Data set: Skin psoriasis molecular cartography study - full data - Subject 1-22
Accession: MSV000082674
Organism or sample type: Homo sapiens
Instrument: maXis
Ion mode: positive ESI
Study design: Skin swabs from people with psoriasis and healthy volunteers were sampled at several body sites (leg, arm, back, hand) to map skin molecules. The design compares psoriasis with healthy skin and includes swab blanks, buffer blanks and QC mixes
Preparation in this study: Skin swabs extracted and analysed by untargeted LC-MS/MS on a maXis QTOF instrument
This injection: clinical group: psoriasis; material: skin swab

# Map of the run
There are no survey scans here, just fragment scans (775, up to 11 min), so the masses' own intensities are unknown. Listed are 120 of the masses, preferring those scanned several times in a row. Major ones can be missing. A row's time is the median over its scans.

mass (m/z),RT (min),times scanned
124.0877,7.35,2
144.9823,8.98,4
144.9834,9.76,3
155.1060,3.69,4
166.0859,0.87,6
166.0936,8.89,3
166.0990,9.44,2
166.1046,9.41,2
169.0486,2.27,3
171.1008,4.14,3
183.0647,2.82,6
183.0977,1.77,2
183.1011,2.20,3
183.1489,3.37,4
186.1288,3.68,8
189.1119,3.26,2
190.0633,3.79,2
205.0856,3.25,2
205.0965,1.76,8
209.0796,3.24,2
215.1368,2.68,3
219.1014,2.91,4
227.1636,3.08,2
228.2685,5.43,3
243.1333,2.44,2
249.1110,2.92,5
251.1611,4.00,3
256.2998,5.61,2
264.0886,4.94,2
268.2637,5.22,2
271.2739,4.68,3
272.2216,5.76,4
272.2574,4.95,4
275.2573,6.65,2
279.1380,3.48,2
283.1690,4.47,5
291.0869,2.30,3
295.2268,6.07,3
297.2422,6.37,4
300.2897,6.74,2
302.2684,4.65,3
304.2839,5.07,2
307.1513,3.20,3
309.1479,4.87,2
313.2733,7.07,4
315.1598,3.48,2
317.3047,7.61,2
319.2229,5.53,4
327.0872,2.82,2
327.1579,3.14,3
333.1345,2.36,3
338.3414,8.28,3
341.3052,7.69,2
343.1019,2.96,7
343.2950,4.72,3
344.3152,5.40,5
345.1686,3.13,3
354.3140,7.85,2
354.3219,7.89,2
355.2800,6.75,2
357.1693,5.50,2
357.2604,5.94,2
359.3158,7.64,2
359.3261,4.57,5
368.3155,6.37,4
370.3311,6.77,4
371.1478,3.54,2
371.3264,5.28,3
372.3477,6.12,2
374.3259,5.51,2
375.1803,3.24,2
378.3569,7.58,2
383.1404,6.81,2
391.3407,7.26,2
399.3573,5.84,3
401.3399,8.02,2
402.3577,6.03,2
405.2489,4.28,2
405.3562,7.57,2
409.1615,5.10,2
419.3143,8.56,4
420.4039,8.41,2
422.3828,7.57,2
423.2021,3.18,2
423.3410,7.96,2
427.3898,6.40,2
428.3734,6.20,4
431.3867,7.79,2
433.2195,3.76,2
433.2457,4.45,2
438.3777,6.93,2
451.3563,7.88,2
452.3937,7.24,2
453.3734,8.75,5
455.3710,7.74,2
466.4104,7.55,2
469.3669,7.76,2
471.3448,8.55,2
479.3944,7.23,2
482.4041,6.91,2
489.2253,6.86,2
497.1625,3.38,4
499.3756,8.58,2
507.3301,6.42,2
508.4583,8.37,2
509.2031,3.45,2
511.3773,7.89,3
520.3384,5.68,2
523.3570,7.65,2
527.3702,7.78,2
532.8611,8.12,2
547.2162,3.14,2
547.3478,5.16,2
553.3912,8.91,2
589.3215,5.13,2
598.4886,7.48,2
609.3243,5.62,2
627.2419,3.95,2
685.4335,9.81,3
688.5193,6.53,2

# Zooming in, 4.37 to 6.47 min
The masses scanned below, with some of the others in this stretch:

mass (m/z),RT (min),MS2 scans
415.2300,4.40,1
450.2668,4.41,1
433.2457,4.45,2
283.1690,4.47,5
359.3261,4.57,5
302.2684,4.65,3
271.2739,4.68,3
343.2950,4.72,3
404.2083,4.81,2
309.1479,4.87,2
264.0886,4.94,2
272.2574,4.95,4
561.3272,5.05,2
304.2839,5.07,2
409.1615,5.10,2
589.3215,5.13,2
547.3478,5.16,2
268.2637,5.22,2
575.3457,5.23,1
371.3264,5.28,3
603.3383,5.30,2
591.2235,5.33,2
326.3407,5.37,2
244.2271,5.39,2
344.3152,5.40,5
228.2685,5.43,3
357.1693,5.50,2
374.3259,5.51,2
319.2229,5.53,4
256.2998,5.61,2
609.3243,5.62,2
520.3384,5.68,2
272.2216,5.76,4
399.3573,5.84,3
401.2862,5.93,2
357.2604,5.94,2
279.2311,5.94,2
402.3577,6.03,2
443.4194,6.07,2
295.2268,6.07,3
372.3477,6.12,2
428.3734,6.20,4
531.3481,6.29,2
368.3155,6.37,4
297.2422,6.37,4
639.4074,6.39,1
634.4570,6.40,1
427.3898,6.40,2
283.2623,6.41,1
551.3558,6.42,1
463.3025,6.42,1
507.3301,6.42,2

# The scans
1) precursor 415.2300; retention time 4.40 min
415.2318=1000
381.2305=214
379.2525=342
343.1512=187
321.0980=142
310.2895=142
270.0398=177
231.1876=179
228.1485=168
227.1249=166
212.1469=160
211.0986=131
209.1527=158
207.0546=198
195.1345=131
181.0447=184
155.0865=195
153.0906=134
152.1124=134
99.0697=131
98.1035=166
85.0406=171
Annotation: Best ion formula, uncertain: C21H35O8+. A better scan would help confirm this. Much of the strong signal is not assigned to this ion.

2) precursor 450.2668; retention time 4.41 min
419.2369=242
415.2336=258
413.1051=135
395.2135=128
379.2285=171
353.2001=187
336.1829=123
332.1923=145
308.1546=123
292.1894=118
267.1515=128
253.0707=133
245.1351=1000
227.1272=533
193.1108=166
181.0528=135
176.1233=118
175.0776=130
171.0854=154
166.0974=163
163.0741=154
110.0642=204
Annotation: Composition C21H40NO9+; not identified further. A better scan would help confirm this.

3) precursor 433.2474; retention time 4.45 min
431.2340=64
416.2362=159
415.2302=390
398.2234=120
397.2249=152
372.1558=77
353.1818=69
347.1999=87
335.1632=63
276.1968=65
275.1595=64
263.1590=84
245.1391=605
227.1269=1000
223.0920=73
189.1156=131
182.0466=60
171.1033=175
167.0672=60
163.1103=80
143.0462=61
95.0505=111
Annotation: Best ion formula, uncertain: C22H33N4O5+. A better scan would help confirm this. Confidence 0.79.
Peaks:
- 143.0462: C5H7N2O3+
- 167.0672: C4H11N2O5+
- 171.1033: C12H13N+•
- 189.1156: C12H15NO+•
- 227.1269: C12H19O4+
- 263.1590: C11H23N2O5+
- 275.1595: C12H23N2O5+
- 276.1968: C17H26NO2+
- 353.1818: C16H25N4O5+ (C6H8 lost)
- 397.2249: C22H29N4O3+ (2 H2O lost)

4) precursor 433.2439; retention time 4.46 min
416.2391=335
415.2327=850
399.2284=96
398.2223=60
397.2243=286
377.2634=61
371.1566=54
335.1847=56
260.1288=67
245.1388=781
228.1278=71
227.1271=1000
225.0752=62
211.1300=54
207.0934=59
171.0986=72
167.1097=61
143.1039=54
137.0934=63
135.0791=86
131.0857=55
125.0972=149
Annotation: Best ion formula, uncertain: C21H37O9+.
Peaks:
- 125.0972: C8H13O+
- 131.0857: C10H11+
- 135.0791: C9H11O+
- 225.0752: C11H13O5+
- 227.1271: C12H19O4+
- 245.1388: C12H21O5+
- 335.1847: C19H27O5+
- 397.2243: C21H33O7+ (2 H2O lost)
- 415.2327: C21H35O8+ (H2O lost)
- 416.2391: C21H36O8+•

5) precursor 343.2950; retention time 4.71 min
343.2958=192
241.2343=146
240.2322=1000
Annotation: Composition C19H39N2O3+; not identified further. Confidence 1.00.
Peaks:
- 240.2322: C15H30NO+
- 343.2958: C19H39N2O3+ precursor

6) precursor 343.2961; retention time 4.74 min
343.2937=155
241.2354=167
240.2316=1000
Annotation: Composition C19H39N2O3+; not identified further. Confidence 1.00.
Peaks:
- 240.2316: C15H30NO+
- 343.2937: C19H39N2O3+ precursor

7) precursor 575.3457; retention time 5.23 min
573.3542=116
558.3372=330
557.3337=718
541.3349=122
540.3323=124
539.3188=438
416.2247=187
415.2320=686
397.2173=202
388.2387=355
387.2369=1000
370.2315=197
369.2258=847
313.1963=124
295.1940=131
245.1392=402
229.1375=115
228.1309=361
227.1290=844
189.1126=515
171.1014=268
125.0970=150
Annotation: C29H51O11+; most likely C29H50O11 as [M+H]+. No structure assigned. Confidence 0.93.
Peaks:
- 125.0970: C8H13O+
- 171.1014: C9H15O3+
- 189.1126: C9H17O4+
- 227.1290: C12H19O4+
- 245.1392: C12H21O5+
- 313.1963: C24H25+
- 369.2258: C20H33O6+
- 387.2369: C20H35O7+
- 415.2320: C21H35O8+
- 539.3188: C29H47O9+ (2 H2O lost)
- 540.3323: C29H48O9+•
- 557.3337: C29H49O10+ (H2O lost)

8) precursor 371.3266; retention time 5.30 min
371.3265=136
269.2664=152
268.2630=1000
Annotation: Composition C21H43N2O3+; not identified further. Confidence 0.99.
Peaks:
- 268.2630: C17H34NO+
- 371.3265: C21H43N2O3+ precursor

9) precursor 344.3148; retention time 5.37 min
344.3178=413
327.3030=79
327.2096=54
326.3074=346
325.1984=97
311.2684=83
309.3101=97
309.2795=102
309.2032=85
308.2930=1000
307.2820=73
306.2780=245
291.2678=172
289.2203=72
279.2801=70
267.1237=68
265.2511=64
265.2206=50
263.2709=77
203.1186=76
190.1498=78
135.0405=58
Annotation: Composition C20H42NO3+; not identified further. Confidence 1.00.
Peaks:
- 265.2511: C18H33O+
- 291.2678: C20H35O+ (2 H2O + NH3 lost)
- 308.2930: C20H38NO+ (2 H2O lost)
- 309.2795: C20H37O2+ (H2O + NH3 lost)
- 326.3074: C20H40NO2+ (H2O lost)
- 344.3178: C20H42NO3+ precursor

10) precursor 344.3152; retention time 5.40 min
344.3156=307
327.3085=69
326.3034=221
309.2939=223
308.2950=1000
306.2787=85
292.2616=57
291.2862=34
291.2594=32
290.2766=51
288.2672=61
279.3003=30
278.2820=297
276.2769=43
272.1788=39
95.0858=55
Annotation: C20H42NO3+; most likely C20H41NO3 as [M+H]+. No structure assigned. Confidence 0.94.
Peaks:
- 95.0858: C7H11+
- 278.2820: C19H36N+
- 292.2616: C19H34NO+
- 308.2950: C20H38NO+ (2 H2O lost)
- 326.3034: C20H40NO2+ (H2O lost)
- 344.3156: C20H42NO3+ precursor

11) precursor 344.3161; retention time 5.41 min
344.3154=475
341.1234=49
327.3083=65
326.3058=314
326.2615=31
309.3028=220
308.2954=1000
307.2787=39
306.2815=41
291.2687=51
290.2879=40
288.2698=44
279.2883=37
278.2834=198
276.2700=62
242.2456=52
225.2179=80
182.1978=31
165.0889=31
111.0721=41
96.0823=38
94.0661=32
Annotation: C20H42NO3+; most likely C20H41NO3 as [M+H]+. No structure assigned. Confidence 0.95.
Peaks:
- 276.2700: C19H34N+
- 278.2834: C19H36N+
- 291.2687: C20H35O+ (2 H2O + NH3 lost)
- 308.2954: C20H38NO+ (2 H2O lost)
- 326.3058: C20H40NO2+ (H2O lost)
- 344.3154: C20H42NO3+ precursor

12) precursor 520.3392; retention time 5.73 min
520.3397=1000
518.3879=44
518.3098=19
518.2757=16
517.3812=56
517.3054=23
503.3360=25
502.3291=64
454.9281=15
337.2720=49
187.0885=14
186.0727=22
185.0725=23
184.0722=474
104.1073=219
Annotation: LPC 18:2, C26H50NO7P, [M+H]+; lysophosphatidylcholine by its class-specific fragments. The chain is known only by its carbons and double bonds.
Peaks:
- 104.1073: C5H14NO+
- 184.0722: C5H15NO4P+
- 337.2720: C21H37O3+
- 502.3291: C26H49NO6P+ (H2O lost)
- 520.3397: C26H51NO7P+ precursor

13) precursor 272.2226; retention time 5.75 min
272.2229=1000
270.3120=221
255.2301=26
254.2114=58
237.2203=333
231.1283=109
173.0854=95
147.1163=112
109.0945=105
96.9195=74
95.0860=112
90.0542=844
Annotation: C15H30NO3+; most likely C15H29NO3 as [M+H]+. No structure assigned. Confidence 0.96.
Peaks:
- 90.0542: C3H8NO2+
- 95.0860: C7H11+
- 147.1163: C11H15+
- 254.2114: C15H28NO2+ (H2O lost)
- 272.2229: C15H30NO3+ precursor

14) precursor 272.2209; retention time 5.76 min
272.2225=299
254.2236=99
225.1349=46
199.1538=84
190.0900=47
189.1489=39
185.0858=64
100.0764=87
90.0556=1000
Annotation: C15H30NO3+; most likely C15H29NO3 as [M+H]+. No structure assigned. Confidence 0.93.
Peaks:
- 90.0556: C3H8NO2+
- 100.0764: C5H10NO+
- 272.2225: C15H30NO3+ precursor

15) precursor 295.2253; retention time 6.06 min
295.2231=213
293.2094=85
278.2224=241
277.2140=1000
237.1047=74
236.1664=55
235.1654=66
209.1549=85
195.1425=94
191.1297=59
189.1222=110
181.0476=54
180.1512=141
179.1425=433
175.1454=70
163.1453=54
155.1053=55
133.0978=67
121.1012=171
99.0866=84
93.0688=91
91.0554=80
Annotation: Composition C18H31O3+; not identified further. Confidence 0.94. Likely class: Fatty Acyls.
Peaks:
- 93.0688: C7H9+
- 121.1012: C9H13+
- 155.1053: C9H15O2+
- 179.1425: C12H19O+
- 209.1549: C13H21O2+ (C5H10O lost)
- 277.2140: C18H29O2+ (H2O lost)
- 278.2224: C18H30O2+•
- 295.2231: C18H31O3+ precursor

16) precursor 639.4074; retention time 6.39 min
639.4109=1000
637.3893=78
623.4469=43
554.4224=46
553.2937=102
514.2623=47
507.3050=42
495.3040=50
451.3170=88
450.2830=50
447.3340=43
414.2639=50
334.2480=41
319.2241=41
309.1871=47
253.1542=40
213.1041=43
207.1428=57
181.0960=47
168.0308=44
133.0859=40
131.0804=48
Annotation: Best ion formula, uncertain: C33H60NaO10+. Another ion of the same compound would help confirm this.

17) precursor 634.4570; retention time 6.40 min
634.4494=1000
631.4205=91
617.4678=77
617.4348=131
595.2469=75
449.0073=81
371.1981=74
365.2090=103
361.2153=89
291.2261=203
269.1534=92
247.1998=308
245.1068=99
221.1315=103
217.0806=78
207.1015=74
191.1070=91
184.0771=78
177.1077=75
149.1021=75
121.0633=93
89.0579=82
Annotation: Best ion formula, uncertain: C33H64NO10+. A better scan would help confirm this.

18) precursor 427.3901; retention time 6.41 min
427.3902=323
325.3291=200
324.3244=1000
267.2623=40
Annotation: Tentatively carboxymethyl-dimethyl-[3-(octadecanoylamino)propyl]azanium, CCCCCCCCCCCCCCCCCC(=O)NCCC[N+](C)(C)CC(=O)[O-] or a related isomer (C25H50N2O3, [M+H]+). A better scan would help confirm this. Confidence 0.55.
Peaks:
- 324.3244: C21H42NO+
- 427.3902: C25H51N2O3+ precursor

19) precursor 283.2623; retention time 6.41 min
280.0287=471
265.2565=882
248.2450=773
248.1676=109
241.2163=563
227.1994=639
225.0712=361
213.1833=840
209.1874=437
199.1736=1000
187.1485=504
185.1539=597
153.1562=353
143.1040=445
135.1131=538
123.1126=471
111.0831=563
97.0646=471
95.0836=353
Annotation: C18H35O2+; most likely C18H34O2 as [M+H]+. No structure assigned. Much of the strong signal is not assigned to this ion.

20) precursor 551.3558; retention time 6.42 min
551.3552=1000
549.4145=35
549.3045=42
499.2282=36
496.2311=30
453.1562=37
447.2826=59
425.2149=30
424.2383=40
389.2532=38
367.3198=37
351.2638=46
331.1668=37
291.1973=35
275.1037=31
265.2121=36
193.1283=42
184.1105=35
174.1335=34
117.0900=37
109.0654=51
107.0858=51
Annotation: Composition C29H52NaO8+; not identified further. A better scan would help confirm this.

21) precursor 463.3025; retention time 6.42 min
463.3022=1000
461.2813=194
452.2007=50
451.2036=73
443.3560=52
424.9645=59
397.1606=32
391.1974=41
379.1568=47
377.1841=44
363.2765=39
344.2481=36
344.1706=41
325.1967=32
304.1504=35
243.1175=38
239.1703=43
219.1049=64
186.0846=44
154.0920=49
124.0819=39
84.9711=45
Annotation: Best ion formula, uncertain: C25H44NaO6+. Another ion of the same compound would help confirm this.

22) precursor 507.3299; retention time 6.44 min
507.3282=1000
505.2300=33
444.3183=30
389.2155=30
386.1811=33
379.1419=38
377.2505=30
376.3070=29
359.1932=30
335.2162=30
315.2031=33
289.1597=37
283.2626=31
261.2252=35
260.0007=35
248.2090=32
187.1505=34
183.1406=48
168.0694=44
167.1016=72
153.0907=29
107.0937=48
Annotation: Best ion formula, uncertain: C27H48NaO7+. Another ion of the same compound would help confirm this.

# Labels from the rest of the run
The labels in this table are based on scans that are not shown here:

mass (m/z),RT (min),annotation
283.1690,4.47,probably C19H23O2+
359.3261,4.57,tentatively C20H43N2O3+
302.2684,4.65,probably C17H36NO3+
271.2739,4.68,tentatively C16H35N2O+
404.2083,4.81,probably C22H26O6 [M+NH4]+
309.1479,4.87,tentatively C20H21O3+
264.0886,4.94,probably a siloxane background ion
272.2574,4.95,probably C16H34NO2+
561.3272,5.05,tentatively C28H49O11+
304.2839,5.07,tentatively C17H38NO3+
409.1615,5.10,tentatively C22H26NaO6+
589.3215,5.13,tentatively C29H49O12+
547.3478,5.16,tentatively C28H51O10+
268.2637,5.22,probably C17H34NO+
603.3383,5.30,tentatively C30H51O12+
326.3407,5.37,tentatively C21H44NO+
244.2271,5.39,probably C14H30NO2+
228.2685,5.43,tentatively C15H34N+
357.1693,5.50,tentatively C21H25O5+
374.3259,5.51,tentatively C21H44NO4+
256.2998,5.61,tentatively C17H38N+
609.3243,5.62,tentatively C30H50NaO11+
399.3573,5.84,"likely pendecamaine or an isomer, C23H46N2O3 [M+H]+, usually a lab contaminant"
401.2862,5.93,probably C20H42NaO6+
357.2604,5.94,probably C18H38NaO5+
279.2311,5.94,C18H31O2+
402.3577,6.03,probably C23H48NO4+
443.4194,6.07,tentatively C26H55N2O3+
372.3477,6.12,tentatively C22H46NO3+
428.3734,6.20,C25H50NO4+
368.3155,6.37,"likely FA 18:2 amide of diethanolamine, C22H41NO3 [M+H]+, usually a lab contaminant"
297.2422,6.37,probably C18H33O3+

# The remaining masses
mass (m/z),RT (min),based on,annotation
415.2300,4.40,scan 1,tentatively C21H35O8+ (the spectrum may be mixed)
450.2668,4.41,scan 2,probably C21H40NO9+
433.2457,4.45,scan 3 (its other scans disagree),tentatively C22H33N4O5+
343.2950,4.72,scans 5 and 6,C19H39N2O3+
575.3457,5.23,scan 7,probably C29H50O11 [M+H]+
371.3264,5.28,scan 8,C21H43N2O3+
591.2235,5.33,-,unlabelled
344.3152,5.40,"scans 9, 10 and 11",probably C20H41NO3 [M+H]+
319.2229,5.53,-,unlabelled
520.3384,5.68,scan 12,"LPC 18:2, C26H50NO7P [M+H]+"
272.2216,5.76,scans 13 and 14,probably C15H29NO3 [M+H]+
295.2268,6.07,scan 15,C18H31O3+
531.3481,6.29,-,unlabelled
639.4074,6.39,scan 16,tentatively C33H60NaO10+
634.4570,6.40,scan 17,tentatively C33H64NO10+
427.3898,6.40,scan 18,"tentatively carboxymethyl-dimethyl-[3-(octadecanoylamino)propyl]azanium or an isomer, C25H50N2O3 [M+H]+, usually a lab contaminant"
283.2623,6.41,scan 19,probably C18H34O2 [M+H]+ (the spectrum may be mixed)
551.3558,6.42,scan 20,probably C29H52NaO8+
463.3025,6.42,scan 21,tentatively C25H44NaO6+
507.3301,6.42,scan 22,tentatively C27H48NaO7+